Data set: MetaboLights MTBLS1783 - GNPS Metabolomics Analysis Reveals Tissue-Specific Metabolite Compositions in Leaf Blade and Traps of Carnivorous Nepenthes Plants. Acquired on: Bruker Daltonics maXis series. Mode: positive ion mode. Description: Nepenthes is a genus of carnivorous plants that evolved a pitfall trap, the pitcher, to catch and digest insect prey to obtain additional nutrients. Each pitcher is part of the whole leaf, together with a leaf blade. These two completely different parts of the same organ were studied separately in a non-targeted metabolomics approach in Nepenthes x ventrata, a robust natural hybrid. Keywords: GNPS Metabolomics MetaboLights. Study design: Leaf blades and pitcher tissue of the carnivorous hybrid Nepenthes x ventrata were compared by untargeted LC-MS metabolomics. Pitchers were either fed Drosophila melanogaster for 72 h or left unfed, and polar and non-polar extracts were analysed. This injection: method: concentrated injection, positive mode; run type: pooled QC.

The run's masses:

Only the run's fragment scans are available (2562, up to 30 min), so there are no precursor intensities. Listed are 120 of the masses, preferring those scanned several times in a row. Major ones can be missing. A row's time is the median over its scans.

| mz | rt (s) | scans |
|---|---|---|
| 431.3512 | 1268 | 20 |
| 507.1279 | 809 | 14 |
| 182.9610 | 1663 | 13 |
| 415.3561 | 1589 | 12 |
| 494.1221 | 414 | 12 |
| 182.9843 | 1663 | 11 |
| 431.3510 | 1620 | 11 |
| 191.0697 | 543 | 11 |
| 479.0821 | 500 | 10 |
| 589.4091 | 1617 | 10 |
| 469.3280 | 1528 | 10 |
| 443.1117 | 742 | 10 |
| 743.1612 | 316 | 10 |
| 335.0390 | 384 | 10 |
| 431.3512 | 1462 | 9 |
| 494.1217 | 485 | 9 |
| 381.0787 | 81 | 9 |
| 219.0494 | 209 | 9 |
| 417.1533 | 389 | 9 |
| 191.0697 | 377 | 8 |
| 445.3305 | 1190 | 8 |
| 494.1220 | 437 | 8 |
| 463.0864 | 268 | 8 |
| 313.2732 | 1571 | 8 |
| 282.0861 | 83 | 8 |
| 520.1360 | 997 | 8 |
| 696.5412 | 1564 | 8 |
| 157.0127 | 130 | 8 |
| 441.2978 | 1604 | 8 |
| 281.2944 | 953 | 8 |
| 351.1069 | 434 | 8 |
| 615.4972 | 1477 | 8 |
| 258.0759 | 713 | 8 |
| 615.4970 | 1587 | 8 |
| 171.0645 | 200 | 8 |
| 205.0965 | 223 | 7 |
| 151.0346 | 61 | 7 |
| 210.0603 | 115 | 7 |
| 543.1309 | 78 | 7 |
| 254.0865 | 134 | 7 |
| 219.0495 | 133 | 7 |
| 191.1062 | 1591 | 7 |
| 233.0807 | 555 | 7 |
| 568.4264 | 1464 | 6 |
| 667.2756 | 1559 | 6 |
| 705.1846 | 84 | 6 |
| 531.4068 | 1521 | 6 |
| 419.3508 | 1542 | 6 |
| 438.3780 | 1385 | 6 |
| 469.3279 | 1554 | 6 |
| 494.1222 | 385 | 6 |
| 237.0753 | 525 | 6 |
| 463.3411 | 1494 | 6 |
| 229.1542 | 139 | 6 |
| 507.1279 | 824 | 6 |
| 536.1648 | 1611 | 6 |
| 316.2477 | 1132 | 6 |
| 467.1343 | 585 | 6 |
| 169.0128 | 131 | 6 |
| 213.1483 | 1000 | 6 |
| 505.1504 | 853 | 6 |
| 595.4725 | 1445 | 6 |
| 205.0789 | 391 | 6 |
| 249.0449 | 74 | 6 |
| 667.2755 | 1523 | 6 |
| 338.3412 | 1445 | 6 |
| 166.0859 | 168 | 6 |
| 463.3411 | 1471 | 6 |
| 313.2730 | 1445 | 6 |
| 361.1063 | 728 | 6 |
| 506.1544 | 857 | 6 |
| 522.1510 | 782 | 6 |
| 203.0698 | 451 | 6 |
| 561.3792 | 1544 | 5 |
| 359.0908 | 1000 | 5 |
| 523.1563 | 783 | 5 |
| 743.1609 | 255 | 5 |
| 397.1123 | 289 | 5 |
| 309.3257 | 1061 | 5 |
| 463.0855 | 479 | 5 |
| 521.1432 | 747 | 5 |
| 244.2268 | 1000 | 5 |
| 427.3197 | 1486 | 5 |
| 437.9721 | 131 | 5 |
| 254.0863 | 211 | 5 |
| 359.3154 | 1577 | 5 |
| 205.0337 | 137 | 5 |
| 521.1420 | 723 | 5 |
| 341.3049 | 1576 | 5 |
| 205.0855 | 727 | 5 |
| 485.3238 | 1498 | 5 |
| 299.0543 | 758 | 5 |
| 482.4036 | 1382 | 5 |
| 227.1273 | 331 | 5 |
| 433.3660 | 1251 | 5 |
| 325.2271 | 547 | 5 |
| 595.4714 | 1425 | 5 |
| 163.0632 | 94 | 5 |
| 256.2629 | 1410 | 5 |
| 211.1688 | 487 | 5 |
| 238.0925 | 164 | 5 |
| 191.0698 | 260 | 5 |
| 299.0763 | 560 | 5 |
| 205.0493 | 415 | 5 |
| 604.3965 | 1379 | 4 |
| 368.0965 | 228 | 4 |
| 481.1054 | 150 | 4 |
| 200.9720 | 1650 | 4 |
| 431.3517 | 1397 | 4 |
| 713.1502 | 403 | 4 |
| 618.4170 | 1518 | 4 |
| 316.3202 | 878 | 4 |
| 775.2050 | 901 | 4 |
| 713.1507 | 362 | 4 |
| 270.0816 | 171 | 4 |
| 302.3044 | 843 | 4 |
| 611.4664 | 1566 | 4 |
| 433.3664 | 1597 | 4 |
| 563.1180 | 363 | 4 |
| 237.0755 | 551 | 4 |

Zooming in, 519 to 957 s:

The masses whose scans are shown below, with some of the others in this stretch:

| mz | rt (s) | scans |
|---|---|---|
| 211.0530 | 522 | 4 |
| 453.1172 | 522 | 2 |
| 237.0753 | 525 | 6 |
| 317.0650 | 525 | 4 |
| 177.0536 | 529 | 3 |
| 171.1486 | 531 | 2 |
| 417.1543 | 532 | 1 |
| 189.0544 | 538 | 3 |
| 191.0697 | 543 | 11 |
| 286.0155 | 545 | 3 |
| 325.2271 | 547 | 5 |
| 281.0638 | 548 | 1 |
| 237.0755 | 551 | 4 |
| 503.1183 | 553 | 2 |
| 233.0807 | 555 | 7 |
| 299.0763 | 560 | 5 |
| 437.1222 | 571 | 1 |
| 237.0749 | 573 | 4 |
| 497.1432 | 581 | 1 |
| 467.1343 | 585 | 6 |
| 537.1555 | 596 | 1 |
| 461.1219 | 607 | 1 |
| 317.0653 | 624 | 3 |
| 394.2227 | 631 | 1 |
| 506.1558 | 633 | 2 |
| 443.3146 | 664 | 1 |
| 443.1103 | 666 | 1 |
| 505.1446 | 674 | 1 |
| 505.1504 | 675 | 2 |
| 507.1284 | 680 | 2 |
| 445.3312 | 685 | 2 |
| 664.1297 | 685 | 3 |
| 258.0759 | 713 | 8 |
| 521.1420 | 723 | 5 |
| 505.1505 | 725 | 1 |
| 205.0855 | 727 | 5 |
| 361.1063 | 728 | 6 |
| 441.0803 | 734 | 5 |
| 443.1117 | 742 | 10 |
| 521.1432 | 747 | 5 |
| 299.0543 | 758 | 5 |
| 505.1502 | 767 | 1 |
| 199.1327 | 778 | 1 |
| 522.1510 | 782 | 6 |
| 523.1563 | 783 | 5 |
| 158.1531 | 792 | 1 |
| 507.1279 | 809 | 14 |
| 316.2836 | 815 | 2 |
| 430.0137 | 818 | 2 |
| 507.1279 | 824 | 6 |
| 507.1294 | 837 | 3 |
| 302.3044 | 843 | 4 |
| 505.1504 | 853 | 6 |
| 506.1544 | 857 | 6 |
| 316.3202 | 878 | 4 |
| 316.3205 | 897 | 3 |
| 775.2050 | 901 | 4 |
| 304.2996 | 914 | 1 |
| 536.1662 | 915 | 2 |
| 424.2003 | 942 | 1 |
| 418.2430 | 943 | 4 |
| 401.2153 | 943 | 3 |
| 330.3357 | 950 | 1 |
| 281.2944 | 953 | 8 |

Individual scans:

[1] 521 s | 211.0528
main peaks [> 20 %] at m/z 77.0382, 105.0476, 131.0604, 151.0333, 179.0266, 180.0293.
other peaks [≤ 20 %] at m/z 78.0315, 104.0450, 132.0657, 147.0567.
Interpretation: C9H11N2O2S+; most likely C9H10N2O2S as [M+H]+. No structure assigned. This scan alone may not settle the call. Confidence 0.77.
Fragment ions: m/z 77.0382 C6H5+ | m/z 131.0604 C8H7N2+ | m/z 179.0266 C8H7N2OS+

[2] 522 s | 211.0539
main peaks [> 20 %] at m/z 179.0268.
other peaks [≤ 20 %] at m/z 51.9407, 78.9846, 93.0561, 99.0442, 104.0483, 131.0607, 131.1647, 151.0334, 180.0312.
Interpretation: C9H11N2O2S+; most likely C9H10N2O2S as [M+H]+. No structure assigned. This scan alone may not settle the call. Confidence 0.79.
Fragment ions: m/z 78.9846 CH3O2S+ | m/z 99.0442 C5H7O2+ | m/z 131.0607 C8H7N2+ | m/z 179.0268 C8H7N2OS+

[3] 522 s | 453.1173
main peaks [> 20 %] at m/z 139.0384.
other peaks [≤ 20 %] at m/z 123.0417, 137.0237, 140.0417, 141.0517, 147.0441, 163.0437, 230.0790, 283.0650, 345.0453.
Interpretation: Tentative composition C24H21O9+. This scan alone may not settle the call. Confidence 0.87.
Fragment ions: m/z 137.0237 C7H5O3+ | m/z 139.0384 C7H7O3+ | m/z 147.0441 C9H7O2+
Chance of each structure for C24H20O9 [M+H]+: Epigallocatechin 3-O-p-coumarate, O=C(C=Cc1ccc(O)cc1)OC1Cc2c(O)cc(O)cc2OC1c1cc(O)c(O)c(O)c1 (7%) | CC(=O)Oc1ccccc1C(=O)OC1Cc2c(O)cc(O)cc2OC1c1ccc(O)c(O)c1 (5%) | something else (88%)

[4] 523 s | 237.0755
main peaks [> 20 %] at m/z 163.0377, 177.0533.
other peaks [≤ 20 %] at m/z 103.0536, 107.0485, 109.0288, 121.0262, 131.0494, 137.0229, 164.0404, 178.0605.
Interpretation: Tentative composition C12H13O5+. This scan alone may not settle the call.

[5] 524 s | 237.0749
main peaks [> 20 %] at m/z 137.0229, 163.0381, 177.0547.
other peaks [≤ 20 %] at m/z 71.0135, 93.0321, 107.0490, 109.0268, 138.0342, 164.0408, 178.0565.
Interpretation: Tentative composition C12H13O5+. This scan alone may not settle the call. Confidence 0.84.
Fragment ions: m/z 71.0135 C3H3O2+ | m/z 107.0490 C7H7O+ | m/z 137.0229 C7H5O3+ | m/z 163.0381 C9H7O3+ | m/z 177.0547 C10H9O3+

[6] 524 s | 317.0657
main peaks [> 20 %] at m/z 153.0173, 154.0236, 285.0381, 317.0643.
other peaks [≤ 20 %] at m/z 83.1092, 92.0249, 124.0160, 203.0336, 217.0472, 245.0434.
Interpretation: The ion is C16H13O7+.

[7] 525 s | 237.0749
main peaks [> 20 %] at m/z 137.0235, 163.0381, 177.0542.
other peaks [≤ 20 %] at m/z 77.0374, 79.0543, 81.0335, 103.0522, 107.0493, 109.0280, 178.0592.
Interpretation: C12H13O5+; most likely C12H12O5 as [M+H]+. No structure assigned. Confidence 0.96.
Fragment ions: m/z 79.0543 C6H7+ | m/z 81.0335 C5H5O+ | m/z 107.0493 C7H7O+ | m/z 109.0280 C6H5O2+ | m/z 137.0235 C7H5O3+ | m/z 163.0381 C9H7O3+ | m/z 177.0542 C10H9O3+

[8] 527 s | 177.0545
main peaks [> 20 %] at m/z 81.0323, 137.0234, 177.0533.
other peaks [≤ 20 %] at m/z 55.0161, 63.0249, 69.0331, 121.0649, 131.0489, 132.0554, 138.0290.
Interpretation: C10H9O3+; most likely C10H8O3 as [M+H]+. No structure assigned. Confidence 0.80.
Fragment ions: m/z 69.0331 C4H5O+ | m/z 121.0649 C8H9O+ | m/z 131.0489 C9H7O+ | m/z 137.0234 C7H5O3+ | m/z 177.0533 C10H9O3+ (precursor)
Chance of each structure for C10H8O3 [M+H]+: 4-(furan-2-yl)benzene-1,2-diol, Oc1ccc(-c2ccco2)cc1O (5%) | 2-methylidenechromene-7,8-diol, C=C1C=Cc2ccc(O)c(O)c2O1 (4%) | 2-methylidenechromene-6,7-diol, C=C1C=Cc2cc(O)c(O)cc2O1 (4%) | something else (87%)

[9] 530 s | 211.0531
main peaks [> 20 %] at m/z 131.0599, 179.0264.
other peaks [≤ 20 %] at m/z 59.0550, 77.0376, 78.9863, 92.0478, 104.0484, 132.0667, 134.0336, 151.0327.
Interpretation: C9H11N2O2S+; most likely C9H10N2O2S as [M+H]+. No structure assigned. This scan alone may not settle the call. Confidence 0.79.
Fragment ions: m/z 77.0376 C6H5+ | m/z 104.0484 C7H6N+ | m/z 131.0599 C8H7N2+ | m/z 151.0327 C7H7N2S+ | m/z 179.0264 C8H7N2OS+

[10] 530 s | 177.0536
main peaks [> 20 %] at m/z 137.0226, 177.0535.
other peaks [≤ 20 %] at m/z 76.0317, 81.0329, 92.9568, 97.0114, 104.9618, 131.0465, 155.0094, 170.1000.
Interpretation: The ion is C10H9O3+. This scan alone may not settle the call. Confidence 0.95.
Fragment ions: m/z 81.0329 C5H5O+ | m/z 137.0226 C7H5O3+ | m/z 177.0535 C10H9O3+ (precursor)

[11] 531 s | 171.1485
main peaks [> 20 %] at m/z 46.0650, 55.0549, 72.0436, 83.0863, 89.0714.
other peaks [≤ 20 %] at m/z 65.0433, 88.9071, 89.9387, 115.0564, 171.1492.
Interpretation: [M+H]+ of C9H18N2O, probably 3-Cyclohexyl-1,1-dimethylurea, CN(C)C(=O)NC1CCCCC1. Confidence 0.82.
Fragment ions: m/z 46.0650 C2H8N+ | m/z 55.0549 C4H7+ | m/z 72.0436 C3H6NO+ | m/z 83.0863 C6H11+ from *C1CCCCC1 | m/z 89.0714 C3H9N2O+ | m/z 171.1492 C9H19N2O+ (precursor)
Chance of each structure for C9H18N2O [M+H]+: 3-Cyclohexyl-1,1-dimethylurea, CN(C)C(=O)NC1CCCCC1 (82%) | something else (18%)

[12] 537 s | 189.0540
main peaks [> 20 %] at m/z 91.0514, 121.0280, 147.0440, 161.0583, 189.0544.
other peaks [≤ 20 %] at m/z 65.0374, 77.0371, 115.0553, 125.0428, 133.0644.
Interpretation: C11H9O3+; most likely C11H8O3 as [M+H]+. No structure assigned.

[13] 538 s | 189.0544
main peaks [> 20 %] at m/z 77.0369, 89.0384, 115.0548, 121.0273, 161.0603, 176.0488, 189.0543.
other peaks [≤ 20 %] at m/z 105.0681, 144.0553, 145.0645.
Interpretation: Tentatively Plumbagin, CC1=CC(=O)c2c(O)cccc2C1=O (C11H8O3, [M+H]+). Confidence 0.55. Class: Naphthalenes. This scan alone may not settle the call.
Fragment ions: m/z 89.0384 C7H5+ | m/z 115.0548 C9H7+ | m/z 121.0273 C7H5O2+ | m/z 145.0645 C10H9O+ | m/z 161.0603 C10H9O2+ | m/z 189.0543 C11H9O3+ (precursor)
Chance of each structure for C11H8O3 [M+H]+: Plumbagin, CC1=CC(=O)c2c(O)cccc2C1=O (55%) | Isoplumbagin, CC1=CC(=O)c2cccc(O)c2C1=O (6%) | something else (39%)

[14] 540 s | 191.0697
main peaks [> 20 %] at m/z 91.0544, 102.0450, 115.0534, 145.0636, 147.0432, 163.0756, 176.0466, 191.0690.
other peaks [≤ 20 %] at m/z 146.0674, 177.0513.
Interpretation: Tentative composition C11H11O3+. Another ion of the same compound would help confirm this. Confidence 0.82.
Fragment ions: m/z 91.0544 C7H7+ | m/z 115.0534 C9H7+ | m/z 145.0636 C10H9O+ | m/z 147.0432 C9H7O2+ | m/z 163.0756 C10H11O2+ | m/z 176.0466 C10H8O3+• | m/z 191.0690 C11H11O3+ (precursor)

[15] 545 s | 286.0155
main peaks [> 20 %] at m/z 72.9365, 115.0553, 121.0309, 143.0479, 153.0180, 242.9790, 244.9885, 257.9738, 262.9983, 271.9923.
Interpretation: Not annotated.

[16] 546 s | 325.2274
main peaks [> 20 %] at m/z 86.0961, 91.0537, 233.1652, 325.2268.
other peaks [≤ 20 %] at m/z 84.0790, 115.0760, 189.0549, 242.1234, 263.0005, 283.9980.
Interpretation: The ion is C21H29N2O+. This scan alone may not settle the call. Confidence 0.98.
Fragment ions: m/z 86.0961 C5H12N+ | m/z 91.0537 C7H7+ | m/z 233.1652 C14H21N2O+ | m/z 325.2268 C21H29N2O+ (precursor)

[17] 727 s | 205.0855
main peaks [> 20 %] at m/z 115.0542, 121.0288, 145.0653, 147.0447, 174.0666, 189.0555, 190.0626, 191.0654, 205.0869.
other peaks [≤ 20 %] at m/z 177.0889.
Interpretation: C12H13O3+; most likely C12H12O3 as [M+H]+. No structure assigned. Confidence 0.96.
Fragment ions: m/z 115.0542 C9H7+ | m/z 121.0288 C7H5O2+ | m/z 145.0653 C10H9O+ | m/z 147.0447 C9H7O2+ | m/z 174.0666 C11H10O2+• | m/z 190.0626 C11H10O3+• | m/z 205.0869 C12H13O3+ (precursor)
Chance of each structure for C12H12O3 [M+H]+: 6,8-dimethoxynaphthalen-1-ol, COc1cc(OC)c2c(O)cccc2c1 (19%) | something else (81%)

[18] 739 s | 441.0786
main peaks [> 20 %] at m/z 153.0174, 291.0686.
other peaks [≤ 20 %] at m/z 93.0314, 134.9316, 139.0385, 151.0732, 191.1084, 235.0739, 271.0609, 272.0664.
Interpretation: Tentative composition C20H18NaO10+. Confidence 0.60.
Fragment ions: m/z 93.0314 C4H6NaO+ | m/z 139.0385 C7H7O3+ | m/z 153.0174 C7H5O4+ | m/z 235.0739 C16H11O2+ | m/z 271.0609 C15H11O5+

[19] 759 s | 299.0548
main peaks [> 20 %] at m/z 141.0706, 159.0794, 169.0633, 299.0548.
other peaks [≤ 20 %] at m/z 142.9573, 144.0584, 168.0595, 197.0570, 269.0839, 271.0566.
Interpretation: The ion is C16H11O6+.

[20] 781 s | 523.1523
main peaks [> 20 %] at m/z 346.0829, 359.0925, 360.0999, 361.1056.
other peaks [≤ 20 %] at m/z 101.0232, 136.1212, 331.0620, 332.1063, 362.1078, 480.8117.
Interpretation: C27H27N2O7S+; most likely C27H26N2O7S as [M+H]+. No structure assigned. Confidence 0.75.
Fragment ions: m/z 101.0232 C4H5O3+ | m/z 331.0620 C17H15O5S+ | m/z 332.1063 C24H14NO+ | m/z 360.0999 C25H14NO2+
Chance of each structure for C27H26N2O7S [M+H]+: COc1ccc(-c2c(C(C)=O)c(-c3ccccc3)n(C3OC(CO)C(O)C(O)C3O)c(=S)c2C#N)cc1 (38%) | something else (62%)

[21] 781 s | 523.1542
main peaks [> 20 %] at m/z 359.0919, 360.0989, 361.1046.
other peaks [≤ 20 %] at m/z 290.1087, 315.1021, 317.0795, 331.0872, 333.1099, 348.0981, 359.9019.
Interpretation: Tentative composition C27H27N2O7S+. This scan alone may not settle the call. Confidence 0.73.
Fragment ions: m/z 315.1021 C21H15O3+ | m/z 359.0919 C22H15O5+
Chance of each structure for C27H26N2O7S [M+H]+: COc1ccc(-c2c(C(C)=O)c(-c3ccccc3)n(C3OC(CO)C(O)C(O)C3O)c(=S)c2C#N)cc1 (24%) | something else (76%)

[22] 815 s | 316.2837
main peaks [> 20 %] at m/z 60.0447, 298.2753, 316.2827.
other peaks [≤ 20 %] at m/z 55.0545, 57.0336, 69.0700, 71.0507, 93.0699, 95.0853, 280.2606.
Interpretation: The ion is C18H38NO3+. Confidence 0.98.
Fragment ions: m/z 55.0545 C4H7+ | m/z 57.0336 C3H5O+ | m/z 60.0447 C2H6NO+ | m/z 69.0700 C5H9+ | m/z 93.0699 C7H9+ | m/z 95.0853 C7H11+ | m/z 316.2827 C18H38NO3+ (precursor)

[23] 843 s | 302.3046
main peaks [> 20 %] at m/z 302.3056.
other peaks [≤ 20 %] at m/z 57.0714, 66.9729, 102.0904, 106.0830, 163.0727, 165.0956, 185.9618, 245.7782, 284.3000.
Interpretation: C18H40NO2+; most likely C18H39NO2 as [M+H]+. No structure assigned.

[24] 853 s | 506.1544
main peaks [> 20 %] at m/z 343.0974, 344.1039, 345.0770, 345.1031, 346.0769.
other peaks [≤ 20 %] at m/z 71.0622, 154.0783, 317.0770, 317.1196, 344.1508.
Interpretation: No annotation.

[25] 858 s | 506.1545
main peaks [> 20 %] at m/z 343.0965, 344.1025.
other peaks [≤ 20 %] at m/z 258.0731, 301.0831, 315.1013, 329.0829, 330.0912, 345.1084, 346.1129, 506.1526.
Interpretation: Tentative formulas, best first: C26H24N3O8+ 0.13. Losses from the precursor: C6H10O5 to 344.1025.

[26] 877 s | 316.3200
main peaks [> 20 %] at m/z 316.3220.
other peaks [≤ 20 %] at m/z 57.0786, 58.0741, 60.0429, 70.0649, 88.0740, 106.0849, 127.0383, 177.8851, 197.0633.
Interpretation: The ion is C19H42NO2+. This scan alone may not settle the call.

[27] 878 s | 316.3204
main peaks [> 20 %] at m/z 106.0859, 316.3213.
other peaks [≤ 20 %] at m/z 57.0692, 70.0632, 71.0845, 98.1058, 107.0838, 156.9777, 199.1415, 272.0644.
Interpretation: Tentative composition C19H42NO2+. This scan alone may not settle the call.

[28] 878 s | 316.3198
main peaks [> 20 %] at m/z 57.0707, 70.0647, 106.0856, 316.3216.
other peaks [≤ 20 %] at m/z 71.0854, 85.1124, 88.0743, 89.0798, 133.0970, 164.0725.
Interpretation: The ion is C19H42NO2+. Confidence 0.93. Class: Fatty Acyls. This scan alone may not settle the call.
Fragment ions: m/z 57.0707 C4H9+ | m/z 71.0854 C5H11+ | m/z 316.3216 C19H42NO2+ (precursor)

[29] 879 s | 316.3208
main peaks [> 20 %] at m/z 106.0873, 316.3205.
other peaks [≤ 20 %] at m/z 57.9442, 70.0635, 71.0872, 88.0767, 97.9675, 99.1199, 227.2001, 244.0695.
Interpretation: The ion is C19H42NO2+.

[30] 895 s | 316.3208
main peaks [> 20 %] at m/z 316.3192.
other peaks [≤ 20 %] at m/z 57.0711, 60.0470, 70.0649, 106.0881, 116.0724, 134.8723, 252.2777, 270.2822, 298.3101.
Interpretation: The ion is C19H42NO2+.

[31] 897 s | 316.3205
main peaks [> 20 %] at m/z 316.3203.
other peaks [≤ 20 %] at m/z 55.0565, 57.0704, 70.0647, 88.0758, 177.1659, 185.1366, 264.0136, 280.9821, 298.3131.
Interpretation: C19H42NO2+; most likely C19H41NO2 as [M+H]+. No structure assigned. This scan alone may not settle the call. Confidence 0.91.
Fragment ions: m/z 57.0704 C4H9+ | m/z 70.0647 C4H8N+ | m/z 88.0758 C4H10NO+ | m/z 316.3203 C19H42NO2+ (precursor)
Chance of each structure: 2-[2-hydroxyethyl(pentadecyl)amino]ethanol, CCCCCCCCCCCCCCCN(CCO)CCO as [M+H]+ (39%) | Methyl stearate, CCCCCCCCCCCCCCCCCC(=O)OC as [M+NH4]+ (8%) | Isopropyl palmitate, CCCCCCCCCCCCCCCC(=O)OC(C)C as [M+NH4]+ (7%) | something else (46%)

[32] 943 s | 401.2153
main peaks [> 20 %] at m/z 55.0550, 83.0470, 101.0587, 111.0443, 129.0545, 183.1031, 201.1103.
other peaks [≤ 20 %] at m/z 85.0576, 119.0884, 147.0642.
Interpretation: Tentative composition C20H33O8+. This scan alone may not settle the call. Confidence 0.77.
Fragment ions: m/z 55.0550 C4H7+ | m/z 101.0587 C5H9O2+ | m/z 111.0443 C6H7O2+ | m/z 129.0545 C6H9O3+ | m/z 147.0642 C6H11O4+

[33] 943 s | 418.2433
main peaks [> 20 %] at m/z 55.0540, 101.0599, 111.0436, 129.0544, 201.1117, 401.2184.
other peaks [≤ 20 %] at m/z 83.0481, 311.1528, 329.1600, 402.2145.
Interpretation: Tentative composition C20H36NO8+. Another ion of the same compound would help confirm this. Confidence 0.89.
Fragment ions: m/z 55.0540 C4H7+ | m/z 83.0481 C5H7O+ | m/z 101.0599 C5H9O2+ | m/z 111.0436 C6H7O2+ | m/z 129.0544 C6H9O3+ | m/z 201.1117 C10H17O4+ | m/z 329.1600 C16H25O7+

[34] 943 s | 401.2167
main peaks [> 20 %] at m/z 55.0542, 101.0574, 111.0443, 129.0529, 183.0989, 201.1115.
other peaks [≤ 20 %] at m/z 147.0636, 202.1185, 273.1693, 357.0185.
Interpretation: Tentative composition C20H33O8+. This scan alone may not settle the call. Confidence 0.81.
Fragment ions: m/z 55.0542 C4H7+ | m/z 111.0443 C6H7O2+ | m/z 201.1115 C10H17O4+ | m/z 273.1693 C14H25O5+

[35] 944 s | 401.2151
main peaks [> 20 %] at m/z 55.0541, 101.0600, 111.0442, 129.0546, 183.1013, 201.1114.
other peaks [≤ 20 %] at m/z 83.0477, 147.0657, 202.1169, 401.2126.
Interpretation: The ion is C20H33O8+. Confidence 1.00. Class: Carboxylic acids and derivatives.
Fragment ions: m/z 55.0541 C4H7+ | m/z 101.0600 C5H9O2+ | m/z 111.0442 C6H7O2+ | m/z 129.0546 C6H9O3+ | m/z 147.0657 C6H11O4+ | m/z 183.1013 C10H15O3+ | m/z 201.1114 C10H17O4+ | m/z 401.2126 C20H33O8+ (precursor)

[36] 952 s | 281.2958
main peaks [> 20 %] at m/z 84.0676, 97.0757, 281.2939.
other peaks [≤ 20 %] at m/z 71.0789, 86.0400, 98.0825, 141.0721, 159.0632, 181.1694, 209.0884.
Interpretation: The ion is C18H37N2+. This scan alone may not settle the call.

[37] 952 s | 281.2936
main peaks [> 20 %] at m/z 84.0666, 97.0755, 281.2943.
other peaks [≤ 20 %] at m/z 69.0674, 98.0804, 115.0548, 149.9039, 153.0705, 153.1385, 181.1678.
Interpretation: The ion is C18H37N2+. This scan alone may not settle the call.

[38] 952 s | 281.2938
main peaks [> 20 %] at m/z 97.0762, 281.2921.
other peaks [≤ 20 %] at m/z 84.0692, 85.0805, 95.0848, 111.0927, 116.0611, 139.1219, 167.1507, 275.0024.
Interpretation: By mass alone: 97.0762 C5H9N2+, 95.0848 C7H11+.

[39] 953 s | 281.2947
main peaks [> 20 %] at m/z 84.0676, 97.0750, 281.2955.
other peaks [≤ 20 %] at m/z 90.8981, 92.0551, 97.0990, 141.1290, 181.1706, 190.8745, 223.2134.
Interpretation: C18H37N2+; most likely C18H36N2 as [M+H]+. No structure assigned. This scan alone may not settle the call. Confidence 0.92.
Fragment ions: m/z 97.0750 C5H9N2+ | m/z 181.1706 C11H21N2+ | m/z 281.2955 C18H37N2+ (precursor)
Chance of each structure for C18H36N2 [M+H]+: 2-pentadecyl-4,5-dihydro-1H-imidazole, CCCCCCCCCCCCCCCC1=NCCN1 (43%) | something else (57%)

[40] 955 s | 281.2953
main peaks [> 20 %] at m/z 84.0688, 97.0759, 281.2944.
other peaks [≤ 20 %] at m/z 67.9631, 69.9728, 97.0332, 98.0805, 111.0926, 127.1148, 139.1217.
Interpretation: Tentative composition C18H37N2+. This scan alone may not settle the call. Confidence 0.59.
Fragment ions: m/z 97.0759 C5H9N2+ | m/z 281.2944 C18H37N2+ (precursor)

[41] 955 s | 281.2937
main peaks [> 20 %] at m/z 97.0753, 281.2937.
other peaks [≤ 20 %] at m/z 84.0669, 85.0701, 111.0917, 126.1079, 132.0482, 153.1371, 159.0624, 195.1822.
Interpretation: C18H37N2+; most likely C18H36N2 as [M+H]+. No structure assigned. This scan alone may not settle the call. Confidence 0.92.
Fragment ions: m/z 97.0753 C5H9N2+ | m/z 111.0917 C6H11N2+ | m/z 281.2937 C18H37N2+ (precursor)
Chance of each structure for C18H36N2 [M+H]+: 2-pentadecyl-4,5-dihydro-1H-imidazole, CCCCCCCCCCCCCCCC1=NCCN1 (43%) | something else (57%)

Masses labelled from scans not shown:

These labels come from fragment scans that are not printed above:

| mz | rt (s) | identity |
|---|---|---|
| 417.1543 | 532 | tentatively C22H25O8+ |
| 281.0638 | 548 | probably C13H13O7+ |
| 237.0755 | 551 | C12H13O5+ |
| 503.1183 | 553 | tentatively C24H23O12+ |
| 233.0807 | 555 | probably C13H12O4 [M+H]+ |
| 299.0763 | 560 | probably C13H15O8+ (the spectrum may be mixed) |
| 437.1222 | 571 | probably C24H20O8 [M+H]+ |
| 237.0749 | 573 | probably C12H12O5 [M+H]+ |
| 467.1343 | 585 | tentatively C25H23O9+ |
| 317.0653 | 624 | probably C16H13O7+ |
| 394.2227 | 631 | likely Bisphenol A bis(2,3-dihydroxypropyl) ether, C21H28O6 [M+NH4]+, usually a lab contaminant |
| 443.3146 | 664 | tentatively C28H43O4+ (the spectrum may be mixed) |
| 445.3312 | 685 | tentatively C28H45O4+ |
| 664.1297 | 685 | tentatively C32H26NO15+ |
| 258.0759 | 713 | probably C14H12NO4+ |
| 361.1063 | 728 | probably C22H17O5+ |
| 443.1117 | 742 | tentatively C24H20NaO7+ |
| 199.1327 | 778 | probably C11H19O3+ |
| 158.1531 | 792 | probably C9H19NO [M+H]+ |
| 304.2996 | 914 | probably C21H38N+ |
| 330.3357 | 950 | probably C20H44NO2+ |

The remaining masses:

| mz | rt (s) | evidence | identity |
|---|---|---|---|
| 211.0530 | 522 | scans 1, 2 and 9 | probably C9H10N2O2S [M+H]+ |
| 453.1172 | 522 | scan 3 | tentatively C24H21O9+ |
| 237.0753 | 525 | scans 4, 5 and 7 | probably C12H12O5 [M+H]+ |
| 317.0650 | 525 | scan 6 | probably C16H13O7+ |
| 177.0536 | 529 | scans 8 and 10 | probably C10H8O3 [M+H]+ |
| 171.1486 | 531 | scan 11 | likely 3-Cyclohexyl-1,1-dimethylurea, C9H18N2O [M+H]+ |
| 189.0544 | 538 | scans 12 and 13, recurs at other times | tentatively Plumbagin, C11H8O3 [M+H]+ (perhaps background, or a peak's tail) |
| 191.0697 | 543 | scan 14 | tentatively C11H11O3+ |
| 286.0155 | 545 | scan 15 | not assigned |
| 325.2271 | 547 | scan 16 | probably C21H29N2O+ |
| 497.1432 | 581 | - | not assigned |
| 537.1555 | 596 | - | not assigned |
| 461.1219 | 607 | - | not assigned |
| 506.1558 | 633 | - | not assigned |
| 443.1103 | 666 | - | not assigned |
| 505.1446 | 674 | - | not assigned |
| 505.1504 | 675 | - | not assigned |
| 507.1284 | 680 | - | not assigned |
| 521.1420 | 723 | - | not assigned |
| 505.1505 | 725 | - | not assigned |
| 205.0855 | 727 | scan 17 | probably C12H12O3 [M+H]+ |
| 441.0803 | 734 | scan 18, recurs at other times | tentatively C20H18NaO10+ (perhaps background, or a peak's tail) |
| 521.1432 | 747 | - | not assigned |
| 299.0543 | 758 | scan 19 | probably C16H11O6+ |
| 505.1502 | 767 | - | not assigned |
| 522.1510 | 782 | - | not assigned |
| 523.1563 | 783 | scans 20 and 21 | probably C27H26N2O7S [M+H]+ |
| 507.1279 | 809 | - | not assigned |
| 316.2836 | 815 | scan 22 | C18H38NO3+ |
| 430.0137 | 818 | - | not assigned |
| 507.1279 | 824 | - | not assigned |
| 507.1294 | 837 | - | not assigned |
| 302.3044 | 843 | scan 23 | probably C18H39NO2 [M+H]+ |
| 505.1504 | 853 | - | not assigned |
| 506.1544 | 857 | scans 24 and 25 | not assigned |
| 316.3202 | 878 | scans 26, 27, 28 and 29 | probably C19H42NO2+ |
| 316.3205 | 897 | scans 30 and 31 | probably C19H41NO2 [M+H]+ |
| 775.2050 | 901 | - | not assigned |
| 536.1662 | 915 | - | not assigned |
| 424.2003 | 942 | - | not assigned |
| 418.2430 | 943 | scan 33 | tentatively C20H36NO8+ |
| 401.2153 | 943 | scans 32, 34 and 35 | tentatively C20H33O8+ |
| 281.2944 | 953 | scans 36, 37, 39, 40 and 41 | probably C18H36N2 [M+H]+ |